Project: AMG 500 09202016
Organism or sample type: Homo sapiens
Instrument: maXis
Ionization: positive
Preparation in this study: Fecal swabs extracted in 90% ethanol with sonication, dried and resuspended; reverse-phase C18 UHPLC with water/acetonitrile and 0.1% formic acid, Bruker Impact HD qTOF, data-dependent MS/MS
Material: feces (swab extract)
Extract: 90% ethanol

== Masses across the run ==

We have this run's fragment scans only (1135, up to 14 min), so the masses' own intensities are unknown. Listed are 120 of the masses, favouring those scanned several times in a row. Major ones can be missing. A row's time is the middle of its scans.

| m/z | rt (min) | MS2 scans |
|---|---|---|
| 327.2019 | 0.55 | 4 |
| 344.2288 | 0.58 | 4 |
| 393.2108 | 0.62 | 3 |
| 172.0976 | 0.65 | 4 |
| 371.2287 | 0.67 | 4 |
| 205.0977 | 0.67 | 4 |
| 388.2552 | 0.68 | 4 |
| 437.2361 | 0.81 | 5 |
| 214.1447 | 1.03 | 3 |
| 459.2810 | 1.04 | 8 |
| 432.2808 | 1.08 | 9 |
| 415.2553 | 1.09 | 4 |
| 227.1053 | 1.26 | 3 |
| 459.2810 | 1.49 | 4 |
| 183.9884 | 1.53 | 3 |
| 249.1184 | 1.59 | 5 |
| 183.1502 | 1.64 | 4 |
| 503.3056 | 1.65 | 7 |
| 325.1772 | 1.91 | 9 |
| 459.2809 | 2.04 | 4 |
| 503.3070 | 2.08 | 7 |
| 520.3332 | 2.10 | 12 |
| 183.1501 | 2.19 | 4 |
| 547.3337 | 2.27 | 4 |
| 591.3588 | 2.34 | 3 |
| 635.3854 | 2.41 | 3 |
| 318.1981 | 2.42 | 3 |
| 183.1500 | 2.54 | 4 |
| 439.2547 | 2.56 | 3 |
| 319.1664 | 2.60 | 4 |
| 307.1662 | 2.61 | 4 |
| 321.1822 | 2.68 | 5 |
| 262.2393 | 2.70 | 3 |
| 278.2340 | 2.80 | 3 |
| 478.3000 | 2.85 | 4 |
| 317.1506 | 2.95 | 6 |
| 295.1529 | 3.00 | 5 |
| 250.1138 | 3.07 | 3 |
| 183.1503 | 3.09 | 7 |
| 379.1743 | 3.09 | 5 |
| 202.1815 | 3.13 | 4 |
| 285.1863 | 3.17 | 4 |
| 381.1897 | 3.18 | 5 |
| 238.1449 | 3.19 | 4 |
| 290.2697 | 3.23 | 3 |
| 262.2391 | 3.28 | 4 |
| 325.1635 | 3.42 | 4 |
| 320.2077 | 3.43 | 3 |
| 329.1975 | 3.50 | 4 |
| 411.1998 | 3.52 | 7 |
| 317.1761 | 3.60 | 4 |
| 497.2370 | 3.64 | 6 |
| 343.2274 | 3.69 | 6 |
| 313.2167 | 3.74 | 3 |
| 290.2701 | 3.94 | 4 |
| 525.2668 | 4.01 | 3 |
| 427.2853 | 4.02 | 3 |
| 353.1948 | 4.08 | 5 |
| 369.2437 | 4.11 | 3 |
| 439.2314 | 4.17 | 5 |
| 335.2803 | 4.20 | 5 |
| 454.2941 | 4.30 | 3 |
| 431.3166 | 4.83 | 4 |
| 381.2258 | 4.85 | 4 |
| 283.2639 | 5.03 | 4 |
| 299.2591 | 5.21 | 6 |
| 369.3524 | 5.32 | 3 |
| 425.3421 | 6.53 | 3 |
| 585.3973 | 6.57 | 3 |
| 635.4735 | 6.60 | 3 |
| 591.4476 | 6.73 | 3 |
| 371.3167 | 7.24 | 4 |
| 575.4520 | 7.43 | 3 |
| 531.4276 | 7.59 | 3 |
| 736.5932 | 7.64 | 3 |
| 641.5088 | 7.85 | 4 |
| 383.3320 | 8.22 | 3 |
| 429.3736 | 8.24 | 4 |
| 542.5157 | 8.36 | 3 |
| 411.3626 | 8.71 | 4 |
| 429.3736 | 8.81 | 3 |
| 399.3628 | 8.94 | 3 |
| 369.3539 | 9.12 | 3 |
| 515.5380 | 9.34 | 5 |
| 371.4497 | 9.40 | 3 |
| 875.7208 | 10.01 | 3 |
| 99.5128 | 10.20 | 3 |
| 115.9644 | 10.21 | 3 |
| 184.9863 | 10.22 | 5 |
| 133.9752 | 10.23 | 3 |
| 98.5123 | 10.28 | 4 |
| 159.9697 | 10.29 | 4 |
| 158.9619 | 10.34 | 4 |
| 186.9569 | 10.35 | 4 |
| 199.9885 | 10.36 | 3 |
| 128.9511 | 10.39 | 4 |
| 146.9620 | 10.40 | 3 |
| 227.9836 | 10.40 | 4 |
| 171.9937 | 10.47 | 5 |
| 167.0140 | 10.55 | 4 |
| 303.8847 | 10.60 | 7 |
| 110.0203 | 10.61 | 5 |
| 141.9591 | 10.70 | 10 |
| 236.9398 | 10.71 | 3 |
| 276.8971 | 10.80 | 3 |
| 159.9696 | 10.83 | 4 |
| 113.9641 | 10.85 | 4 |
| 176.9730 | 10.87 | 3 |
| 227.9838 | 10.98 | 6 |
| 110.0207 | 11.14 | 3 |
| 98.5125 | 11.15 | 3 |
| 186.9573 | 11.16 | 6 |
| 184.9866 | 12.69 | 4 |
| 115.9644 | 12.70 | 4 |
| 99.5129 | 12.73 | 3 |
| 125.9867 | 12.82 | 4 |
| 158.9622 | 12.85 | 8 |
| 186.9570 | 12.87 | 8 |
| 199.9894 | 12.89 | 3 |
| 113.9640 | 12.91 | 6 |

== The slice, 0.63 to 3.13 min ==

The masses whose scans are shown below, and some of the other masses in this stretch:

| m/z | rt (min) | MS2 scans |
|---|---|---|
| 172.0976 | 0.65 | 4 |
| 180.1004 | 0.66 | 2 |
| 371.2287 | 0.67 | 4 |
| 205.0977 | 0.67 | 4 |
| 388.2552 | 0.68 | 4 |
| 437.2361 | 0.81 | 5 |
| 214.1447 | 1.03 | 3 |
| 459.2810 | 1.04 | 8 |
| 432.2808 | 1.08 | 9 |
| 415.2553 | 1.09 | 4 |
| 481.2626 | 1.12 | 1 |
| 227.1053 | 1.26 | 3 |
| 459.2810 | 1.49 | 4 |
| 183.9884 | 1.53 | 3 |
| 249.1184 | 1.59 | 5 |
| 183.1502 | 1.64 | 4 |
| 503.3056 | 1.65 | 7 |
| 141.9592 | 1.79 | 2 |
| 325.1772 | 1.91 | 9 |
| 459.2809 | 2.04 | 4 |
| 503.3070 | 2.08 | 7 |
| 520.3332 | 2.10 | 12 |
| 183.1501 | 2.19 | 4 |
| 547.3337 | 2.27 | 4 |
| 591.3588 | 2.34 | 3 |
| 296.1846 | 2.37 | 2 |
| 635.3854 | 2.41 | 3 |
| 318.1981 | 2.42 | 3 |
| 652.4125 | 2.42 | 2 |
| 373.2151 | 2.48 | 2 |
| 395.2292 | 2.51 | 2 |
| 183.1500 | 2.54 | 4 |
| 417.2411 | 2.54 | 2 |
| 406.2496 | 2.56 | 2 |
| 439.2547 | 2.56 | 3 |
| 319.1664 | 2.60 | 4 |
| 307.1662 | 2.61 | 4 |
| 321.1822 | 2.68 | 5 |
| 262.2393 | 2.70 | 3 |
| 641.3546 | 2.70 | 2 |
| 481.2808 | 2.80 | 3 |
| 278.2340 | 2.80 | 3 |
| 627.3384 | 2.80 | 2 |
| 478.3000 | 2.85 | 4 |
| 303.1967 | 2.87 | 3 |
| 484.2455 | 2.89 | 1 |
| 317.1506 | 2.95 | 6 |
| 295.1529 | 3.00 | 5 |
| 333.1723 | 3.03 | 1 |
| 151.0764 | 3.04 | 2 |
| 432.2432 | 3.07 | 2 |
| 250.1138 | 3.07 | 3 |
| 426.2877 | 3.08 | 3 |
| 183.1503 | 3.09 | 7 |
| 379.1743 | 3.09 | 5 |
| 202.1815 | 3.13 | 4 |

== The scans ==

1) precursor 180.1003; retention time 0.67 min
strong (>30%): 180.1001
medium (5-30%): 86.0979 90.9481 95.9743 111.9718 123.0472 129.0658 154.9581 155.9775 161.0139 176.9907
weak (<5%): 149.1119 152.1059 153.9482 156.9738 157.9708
Best ion formula, uncertain: C8H15NNaO2+. Another ion of the same compound would help confirm this.

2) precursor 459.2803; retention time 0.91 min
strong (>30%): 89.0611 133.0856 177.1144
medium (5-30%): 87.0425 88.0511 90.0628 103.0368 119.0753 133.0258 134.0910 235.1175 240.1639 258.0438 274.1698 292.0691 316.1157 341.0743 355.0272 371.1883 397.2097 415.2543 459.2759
[M+H]+ of C20H42O11, probably decaethylene glycol, OCCOCCOCCOCCOCCOCCOCCOCCOCCOCCO. Some main peaks are unassigned, so the spectrum may be mixed.

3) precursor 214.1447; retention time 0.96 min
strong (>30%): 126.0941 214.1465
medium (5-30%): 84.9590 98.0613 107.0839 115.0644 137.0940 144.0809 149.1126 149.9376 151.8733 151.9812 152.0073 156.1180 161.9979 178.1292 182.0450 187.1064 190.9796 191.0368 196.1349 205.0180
The ion is C11H20NO3+. A better scan would help confirm this. Some main peaks are unassigned, so the spectrum may be mixed.

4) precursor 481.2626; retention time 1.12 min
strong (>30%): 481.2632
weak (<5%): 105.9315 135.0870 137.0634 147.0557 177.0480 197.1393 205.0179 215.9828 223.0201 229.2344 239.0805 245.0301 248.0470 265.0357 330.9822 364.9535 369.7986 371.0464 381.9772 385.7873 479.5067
This mass peaks at the same time as that of scan 2, and together they fit one molecule, C20H42O11, as [M+H]+ there and [M+Na]+ here. The ion is then C20H42NaO11+.

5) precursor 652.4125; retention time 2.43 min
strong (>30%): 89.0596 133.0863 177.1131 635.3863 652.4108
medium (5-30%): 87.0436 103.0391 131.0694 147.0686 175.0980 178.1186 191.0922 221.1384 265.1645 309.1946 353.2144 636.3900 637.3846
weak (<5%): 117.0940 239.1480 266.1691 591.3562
C28H58O15, [M+NH4]+: HO-PEG14-OH or an isomer (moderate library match). OCCOCCOCCOCCOCCOCCOCCOCCOCCOCCOCCOCCOCCOCCO.
Annotated peaks:
87.0436 C4H7O2+
89.0596 C4H9O2+
131.0694 C6H11O3+
133.0863 C6H13O3+
177.1131 C8H17O4+
221.1384 C10H21O5+
635.3863 C28H59O15+ (NH3 lost)
652.4108 C28H62NO15+ (precursor)

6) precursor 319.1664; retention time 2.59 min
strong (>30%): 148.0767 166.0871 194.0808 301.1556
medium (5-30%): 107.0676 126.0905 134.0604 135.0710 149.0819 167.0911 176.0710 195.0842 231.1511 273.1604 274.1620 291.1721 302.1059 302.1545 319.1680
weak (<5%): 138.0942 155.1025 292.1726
C17H23N2O4+; most likely C17H22N2O4 as [M+H]+. No structure assigned. Confidence 0.95.
Annotated peaks:
126.0905 C7H12NO+
134.0604 C8H8NO+
148.0767 C9H10NO+
166.0871 C9H12NO2+
176.0710 C10H10NO2+
194.0808 C10H12NO3+
273.1604 C16H21N2O2+ (CH2O2 lost)
291.1721 C16H23N2O3+ (CO lost)
301.1556 C17H21N2O3+ (H2O lost)
319.1680 C17H23N2O4+ (precursor)

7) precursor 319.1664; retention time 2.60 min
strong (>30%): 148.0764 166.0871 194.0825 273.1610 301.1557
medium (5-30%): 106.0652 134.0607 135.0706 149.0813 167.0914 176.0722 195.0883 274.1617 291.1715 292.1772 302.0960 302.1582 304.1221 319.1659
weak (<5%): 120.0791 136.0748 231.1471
C17H23N2O4+; most likely C17H22N2O4 as [M+H]+. No structure assigned. Confidence 0.95.
Annotated peaks:
106.0652 C7H8N+
134.0607 C8H8NO+
136.0748 C8H10NO+
148.0764 C9H10NO+
166.0871 C9H12NO2+
273.1610 C16H21N2O2+ (CH2O2 lost)
291.1715 C16H23N2O3+ (CO lost)
301.1557 C17H21N2O3+ (H2O lost)
319.1659 C17H23N2O4+ (precursor)

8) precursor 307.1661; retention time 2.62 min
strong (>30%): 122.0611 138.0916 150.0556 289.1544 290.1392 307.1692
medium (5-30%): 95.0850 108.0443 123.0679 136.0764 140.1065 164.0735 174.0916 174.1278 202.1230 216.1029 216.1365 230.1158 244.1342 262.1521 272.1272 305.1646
The ion is C16H23N2O4+. Confidence 0.98.
Annotated peaks:
95.0850 C7H11+
108.0443 C6H6NO+
122.0611 C7H8NO+
136.0764 C8H10NO+
138.0916 C8H12NO+
140.1065 C8H14NO+
150.0556 C8H8NO2+
174.0916 C11H12NO+
174.1278 C12H16N+
202.1230 C13H16NO+
216.1029 C13H14NO2+ (C3H9NO2 lost)
244.1342 C15H18NO2+ (CH5NO2 lost)
272.1272 C16H18NO3+ (H2O + NH3 lost)
289.1544 C16H21N2O3+ (H2O lost)
290.1392 C16H20NO4+ (NH3 lost)

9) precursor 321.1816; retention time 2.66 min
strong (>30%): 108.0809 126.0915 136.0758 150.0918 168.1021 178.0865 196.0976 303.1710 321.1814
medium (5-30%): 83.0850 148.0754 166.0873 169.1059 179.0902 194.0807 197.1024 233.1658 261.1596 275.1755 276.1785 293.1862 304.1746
The ion is C17H25N2O4+. Confidence 1.00.
Annotated peaks:
83.0850 C6H11+
108.0809 C7H10N+
126.0915 C7H12NO+
136.0758 C8H10NO+
148.0754 C9H10NO+
150.0918 C9H12NO+
166.0873 C9H12NO2+
168.1021 C9H14NO2+
178.0865 C10H12NO2+
194.0807 C10H12NO3+
196.0976 C10H14NO3+
233.1658 C14H21N2O+ (C3H4O3 lost)
261.1596 C15H21N2O2+ (C2H4O2 lost)
275.1755 C16H23N2O2+ (CH2O2 lost)
293.1862 C16H25N2O3+ (CO lost)
303.1710 C17H23N2O3+ (H2O lost)
321.1814 C17H25N2O4+ (precursor)

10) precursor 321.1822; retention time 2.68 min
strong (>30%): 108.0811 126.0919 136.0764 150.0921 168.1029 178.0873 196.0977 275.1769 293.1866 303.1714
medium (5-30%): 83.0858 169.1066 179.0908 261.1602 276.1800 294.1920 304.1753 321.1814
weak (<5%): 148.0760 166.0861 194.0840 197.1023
C17H25N2O4+; most likely C17H24N2O4 as [M+H]+. No structure assigned. Confidence 0.91.
Annotated peaks:
83.0858 C6H11+
108.0811 C7H10N+
126.0919 C7H12NO+
136.0764 C8H10NO+
148.0760 C9H10NO+
150.0921 C9H12NO+
166.0861 C9H12NO2+
168.1029 C9H14NO2+
178.0873 C10H12NO2+
196.0977 C10H14NO3+
261.1602 C15H21N2O2+ (C2H4O2 lost)
275.1769 C16H23N2O2+ (CH2O2 lost)
293.1866 C16H25N2O3+ (CO lost)
303.1714 C17H23N2O3+ (H2O lost)
321.1814 C17H25N2O4+ (precursor)

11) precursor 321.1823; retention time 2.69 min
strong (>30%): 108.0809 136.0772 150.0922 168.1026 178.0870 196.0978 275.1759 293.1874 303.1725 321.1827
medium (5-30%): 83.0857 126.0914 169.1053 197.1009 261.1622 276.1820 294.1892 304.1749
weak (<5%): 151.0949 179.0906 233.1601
C17H25N2O4+; most likely C17H24N2O4 as [M+H]+. No structure assigned. Confidence 0.92.
Annotated peaks:
83.0857 C6H11+
108.0809 C7H10N+
126.0914 C7H12NO+
150.0922 C9H12NO+
168.1026 C9H14NO2+
178.0870 C10H12NO2+
196.0978 C10H14NO3+
275.1759 C16H23N2O2+ (CH2O2 lost)
293.1874 C16H25N2O3+ (CO lost)
321.1827 C17H25N2O4+ (precursor)

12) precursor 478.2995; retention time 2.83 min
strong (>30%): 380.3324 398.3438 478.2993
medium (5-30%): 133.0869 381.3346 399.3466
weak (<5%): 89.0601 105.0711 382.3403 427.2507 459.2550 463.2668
Best ion formula, uncertain: C27H44NO4S+. Confidence 0.63. Class: Steroids and steroid derivatives.
Annotated peaks:
380.3324 C27H42N+ (H2O4S lost)
398.3438 C27H44NO+ (SO3 lost)
478.2993 C27H44NO4S+ (precursor)

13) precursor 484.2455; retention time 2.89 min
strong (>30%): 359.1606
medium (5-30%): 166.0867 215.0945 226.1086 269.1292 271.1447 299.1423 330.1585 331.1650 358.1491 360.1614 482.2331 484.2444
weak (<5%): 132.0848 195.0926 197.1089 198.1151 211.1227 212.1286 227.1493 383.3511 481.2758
Best ion formula, uncertain: C26H34N3O6+. A better scan would help confirm this. Confidence 0.68.
Annotated peaks:
166.0867 C9H12NO2+
195.0926 C13H11N2+
211.1227 C14H15N2+
226.1086 C11H16NO4+
269.1292 C16H17N2O2+
271.1447 C16H19N2O2+
331.1650 C18H23N2O4+
359.1606 C19H23N2O5+
484.2444 C26H34N3O6+ (precursor)

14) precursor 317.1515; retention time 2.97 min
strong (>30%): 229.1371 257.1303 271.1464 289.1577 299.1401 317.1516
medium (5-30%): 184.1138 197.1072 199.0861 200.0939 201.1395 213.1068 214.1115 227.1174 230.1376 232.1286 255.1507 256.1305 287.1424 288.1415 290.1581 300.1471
Best ion formula, uncertain: C17H21N2O4+. A better scan would help confirm this.

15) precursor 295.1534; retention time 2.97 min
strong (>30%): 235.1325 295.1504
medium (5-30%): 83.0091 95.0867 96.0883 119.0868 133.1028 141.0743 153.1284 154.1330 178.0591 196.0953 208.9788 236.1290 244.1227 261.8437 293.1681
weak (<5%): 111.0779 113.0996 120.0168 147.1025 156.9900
Best ion formula, uncertain: C14H24NaO5+. A better scan would help confirm this.

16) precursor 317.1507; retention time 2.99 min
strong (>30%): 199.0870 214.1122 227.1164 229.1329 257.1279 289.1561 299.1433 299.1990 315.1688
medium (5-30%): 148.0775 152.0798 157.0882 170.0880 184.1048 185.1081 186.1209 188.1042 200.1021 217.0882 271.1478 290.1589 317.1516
C17H21N2O4+; most likely C17H20N2O4 as [M+H]+. No structure assigned.

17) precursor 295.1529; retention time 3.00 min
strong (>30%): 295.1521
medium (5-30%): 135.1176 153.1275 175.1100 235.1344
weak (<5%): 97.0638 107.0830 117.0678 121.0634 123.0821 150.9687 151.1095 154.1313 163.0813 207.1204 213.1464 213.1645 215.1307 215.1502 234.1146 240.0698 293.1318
Best ion formula, uncertain: C14H24NaO5+. A better scan would help confirm this.

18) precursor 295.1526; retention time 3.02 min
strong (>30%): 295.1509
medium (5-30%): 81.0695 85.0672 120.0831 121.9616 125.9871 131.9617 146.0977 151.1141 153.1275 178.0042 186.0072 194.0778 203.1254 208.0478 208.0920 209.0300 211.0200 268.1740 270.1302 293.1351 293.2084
Best ion formula, uncertain: C14H24NaO5+. A better scan would help confirm this. Some main peaks are unassigned, so the spectrum may be mixed.

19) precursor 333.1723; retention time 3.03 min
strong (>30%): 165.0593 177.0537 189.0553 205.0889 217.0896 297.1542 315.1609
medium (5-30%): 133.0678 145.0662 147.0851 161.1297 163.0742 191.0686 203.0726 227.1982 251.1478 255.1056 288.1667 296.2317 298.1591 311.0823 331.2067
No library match. Formula: undetermined. Neutral losses: H2O to 315.1609.

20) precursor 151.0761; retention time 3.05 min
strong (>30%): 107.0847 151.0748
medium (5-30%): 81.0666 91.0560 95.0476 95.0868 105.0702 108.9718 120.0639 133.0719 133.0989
[M+H]+ of C9H10O2; best candidate, uncertain: Hydrocinnamic acid, O=C(O)CCc1ccccc1. Confidence 0.53.
Annotated peaks:
105.0702 C8H9+ (CH2O2 lost)
107.0847 C8H11+ (CO2 lost)
151.0748 C9H11O2+ (precursor)
Candidates for C9H10O2 [M+H]+, with the chance of each:
Hydrocinnamic acid, O=C(O)CCc1ccccc1 (53%)
Benzyl acetate, CC(=O)OCc1ccccc1 (3%)
none of these (44%)

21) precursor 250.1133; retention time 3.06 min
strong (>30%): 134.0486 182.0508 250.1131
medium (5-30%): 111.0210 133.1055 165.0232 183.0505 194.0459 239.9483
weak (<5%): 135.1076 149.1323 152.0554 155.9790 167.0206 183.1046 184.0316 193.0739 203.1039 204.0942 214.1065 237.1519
Best ion formula, uncertain: C11H16N5S+. A better scan would help confirm this.

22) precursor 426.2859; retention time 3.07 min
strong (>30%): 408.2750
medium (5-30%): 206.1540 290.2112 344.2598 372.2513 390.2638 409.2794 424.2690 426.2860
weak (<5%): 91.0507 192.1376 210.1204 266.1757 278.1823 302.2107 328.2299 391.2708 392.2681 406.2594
[M+H]+ of C23H39NO6; best candidate, uncertain: Prostaglandin E2 serinol amide, CCCCCC(O)C=CC1C(O)CC(=O)C1CC=CCCCC(=O)NC(CO)CO. Confidence 0.60.
Annotated peaks:
206.1540 C13H20NO+
290.2112 C18H28NO2+
344.2598 C22H34NO2+
390.2638 C23H36NO4+ (2 H2O lost)
408.2750 C23H38NO5+ (H2O lost)
426.2860 C23H40NO6+ (precursor)
Candidates for C23H39NO6 [M+H]+, with the chance of each:
Prostaglandin E2 serinol amide, CCCCCC(O)C=CC1C(O)CC(=O)C1CC=CCCCC(=O)NC(CO)CO (60%)
none of these (40%)

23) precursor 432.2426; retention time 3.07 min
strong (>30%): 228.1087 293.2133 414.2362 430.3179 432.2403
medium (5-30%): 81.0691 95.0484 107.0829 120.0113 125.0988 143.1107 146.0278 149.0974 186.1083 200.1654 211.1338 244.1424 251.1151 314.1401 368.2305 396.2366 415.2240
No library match. Formula: undetermined. By mass alone: 81.0691 C6H9+.

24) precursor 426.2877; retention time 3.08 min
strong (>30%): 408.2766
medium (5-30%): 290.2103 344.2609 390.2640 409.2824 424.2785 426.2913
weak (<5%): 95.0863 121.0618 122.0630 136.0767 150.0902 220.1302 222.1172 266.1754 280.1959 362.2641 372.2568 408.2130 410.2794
Tentatively Prostaglandin E2 serinol amide, CCCCCC(O)C=CC1C(O)CC(=O)C1CC=CCCCC(=O)NC(CO)CO or a related isomer (C23H39NO6, [M+H]+). Confidence 0.58.
Annotated peaks:
136.0767 C8H10NO+
290.2103 C18H28NO2+
390.2640 C23H36NO4+ (2 H2O lost)
408.2766 C23H38NO5+ (H2O lost)
Candidates for C23H39NO6 [M+H]+, with the chance of each:
Prostaglandin E2 serinol amide, CCCCCC(O)C=CC1C(O)CC(=O)C1CC=CCCCC(=O)NC(CO)CO (43%)
none of these (57%)

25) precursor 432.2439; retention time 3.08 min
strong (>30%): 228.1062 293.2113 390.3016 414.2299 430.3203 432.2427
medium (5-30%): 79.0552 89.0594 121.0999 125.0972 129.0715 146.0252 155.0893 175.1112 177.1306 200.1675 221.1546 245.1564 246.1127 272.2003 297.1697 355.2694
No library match. Formula: undetermined. By mass alone: 89.0594 C4H9O2+, 79.0552 C6H7+.

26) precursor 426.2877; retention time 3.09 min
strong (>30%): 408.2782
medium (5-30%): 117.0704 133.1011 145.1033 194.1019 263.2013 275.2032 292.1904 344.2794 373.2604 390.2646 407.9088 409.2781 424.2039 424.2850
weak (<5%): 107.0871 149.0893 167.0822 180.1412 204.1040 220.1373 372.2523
Best ion formula, uncertain: C23H40NO6+.

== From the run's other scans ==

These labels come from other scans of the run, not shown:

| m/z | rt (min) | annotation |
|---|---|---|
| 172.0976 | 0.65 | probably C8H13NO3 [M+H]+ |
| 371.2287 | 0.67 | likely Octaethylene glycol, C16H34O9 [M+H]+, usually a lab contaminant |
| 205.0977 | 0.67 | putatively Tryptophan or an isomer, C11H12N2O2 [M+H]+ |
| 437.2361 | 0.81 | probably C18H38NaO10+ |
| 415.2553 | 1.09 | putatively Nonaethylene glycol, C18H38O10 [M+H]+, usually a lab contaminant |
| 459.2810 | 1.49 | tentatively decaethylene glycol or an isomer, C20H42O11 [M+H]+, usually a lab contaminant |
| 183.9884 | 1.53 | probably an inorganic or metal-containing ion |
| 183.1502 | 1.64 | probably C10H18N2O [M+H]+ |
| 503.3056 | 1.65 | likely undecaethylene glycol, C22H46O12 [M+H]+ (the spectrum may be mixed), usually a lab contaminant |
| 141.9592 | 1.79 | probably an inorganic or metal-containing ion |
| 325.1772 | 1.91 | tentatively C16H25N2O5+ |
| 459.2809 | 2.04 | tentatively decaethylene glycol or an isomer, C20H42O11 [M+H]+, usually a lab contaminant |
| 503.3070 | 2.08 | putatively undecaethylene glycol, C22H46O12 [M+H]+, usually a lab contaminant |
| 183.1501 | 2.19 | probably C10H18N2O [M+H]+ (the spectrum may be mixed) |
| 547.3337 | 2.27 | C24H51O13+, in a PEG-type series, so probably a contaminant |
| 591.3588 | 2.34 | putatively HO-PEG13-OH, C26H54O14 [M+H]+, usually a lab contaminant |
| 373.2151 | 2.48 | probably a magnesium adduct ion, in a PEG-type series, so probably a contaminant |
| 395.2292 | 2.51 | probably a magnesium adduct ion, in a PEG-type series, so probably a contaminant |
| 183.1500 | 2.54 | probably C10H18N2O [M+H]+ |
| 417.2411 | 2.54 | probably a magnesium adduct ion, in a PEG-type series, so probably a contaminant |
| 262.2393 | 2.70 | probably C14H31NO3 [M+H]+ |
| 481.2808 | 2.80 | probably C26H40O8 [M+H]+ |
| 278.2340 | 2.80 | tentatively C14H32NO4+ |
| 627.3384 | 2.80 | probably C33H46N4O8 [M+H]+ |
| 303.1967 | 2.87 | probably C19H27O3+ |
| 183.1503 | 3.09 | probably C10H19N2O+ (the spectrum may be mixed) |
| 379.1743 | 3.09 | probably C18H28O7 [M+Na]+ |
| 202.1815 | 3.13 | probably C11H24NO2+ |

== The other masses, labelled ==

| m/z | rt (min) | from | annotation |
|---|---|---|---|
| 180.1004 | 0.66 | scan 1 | tentatively C8H15NNaO2+ |
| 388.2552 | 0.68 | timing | probably [M+NH4]+ of the molecule that gives 371.2287 (likely Octaethylene glycol), usually a lab contaminant |
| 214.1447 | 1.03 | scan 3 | probably C11H20NO3+ (the spectrum may be mixed) |
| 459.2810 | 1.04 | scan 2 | likely decaethylene glycol, C20H42O11 [M+H]+ (the spectrum may be mixed), usually a lab contaminant |
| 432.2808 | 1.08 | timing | probably [M+NH4]+ of the molecule that gives 415.2553 (putatively Nonaethylene glycol), usually a lab contaminant |
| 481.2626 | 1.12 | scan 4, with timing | probably [M+Na]+ of the molecule that gives 459.2810 (likely decaethylene glycol), usually a lab contaminant |
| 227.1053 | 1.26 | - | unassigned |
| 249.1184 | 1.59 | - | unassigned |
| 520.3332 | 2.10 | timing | probably [M+NH4]+ of the molecule that gives 503.3070 (putatively undecaethylene glycol), usually a lab contaminant |
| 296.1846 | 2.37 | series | probably an ethoxylated polymer, in a series 44.026 Da apart in neutral mass |
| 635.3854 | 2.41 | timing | probably [M+H]+ of the molecule that gives 652.4125 (tentatively HO-PEG14-OH or an isomer), usually a lab contaminant |
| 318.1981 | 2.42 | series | probably an ethoxylated polymer, in a series 44.026 Da apart in neutral mass |
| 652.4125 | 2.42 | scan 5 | tentatively HO-PEG14-OH or an isomer, C28H58O15 [M+NH4]+, usually a lab contaminant |
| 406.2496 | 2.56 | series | probably an ethoxylated polymer, in a series 44.026 Da apart in neutral mass |
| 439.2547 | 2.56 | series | probably an ethoxylated polymer, in a series 44.026 Da apart in neutral mass |
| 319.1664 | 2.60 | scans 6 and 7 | probably C17H22N2O4 [M+H]+ |
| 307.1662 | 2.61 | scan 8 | C16H23N2O4+ |
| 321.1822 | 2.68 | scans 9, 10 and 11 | probably C17H24N2O4 [M+H]+ |
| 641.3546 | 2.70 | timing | probably [2M+H]+ of the molecule that gives 321.1822 (C17H24N2O4) |
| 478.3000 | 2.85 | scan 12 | tentatively C27H44NO4S+ |
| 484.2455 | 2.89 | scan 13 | tentatively C26H34N3O6+ |
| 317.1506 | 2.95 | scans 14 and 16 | probably C17H20N2O4 [M+H]+ |
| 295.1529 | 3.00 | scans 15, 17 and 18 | tentatively C14H24NaO5+ |
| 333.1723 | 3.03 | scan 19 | unassigned |
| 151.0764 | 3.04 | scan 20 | tentatively Hydrocinnamic acid, C9H10O2 [M+H]+ |
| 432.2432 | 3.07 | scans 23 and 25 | unassigned |
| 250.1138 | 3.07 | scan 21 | tentatively C11H16N5S+ |
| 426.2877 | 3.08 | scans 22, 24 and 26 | tentatively Prostaglandin E2 serinol amide, C23H39NO6 [M+H]+ |

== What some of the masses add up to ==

- At 0.67 min, 2 masses probably come from one molecule, likely Octaethylene glycol (C16H34O9), usually a lab contaminant: 371.2287 [M+H]+ and 388.2552 [M+NH4]+.
- At 1.04 min, 2 masses probably come from one molecule, likely decaethylene glycol (C20H42O11), usually a lab contaminant: 459.2810 [M+H]+ and 481.2626 [M+Na]+.
- At 1.09 min, 2 masses probably come from one molecule, putatively Nonaethylene glycol (C18H38O10), usually a lab contaminant: 415.2553 [M+H]+ and 432.2808 [M+NH4]+.
- At 2.08 min, 2 masses probably come from one molecule, putatively undecaethylene glycol (C22H46O12), usually a lab contaminant: 503.3070 [M+H]+ and 520.3332 [M+NH4]+.
- At 2.42 min, 2 masses probably come from one molecule, tentatively HO-PEG14-OH or an isomer (C28H58O15), usually a lab contaminant: 652.4125 [M+NH4]+ and 635.3854 [M+H]+.
- At 2.68 min, 2 masses probably come from one molecule, C17H24N2O4: 321.1822 [M+H]+ and 641.3546 [2M+H]+.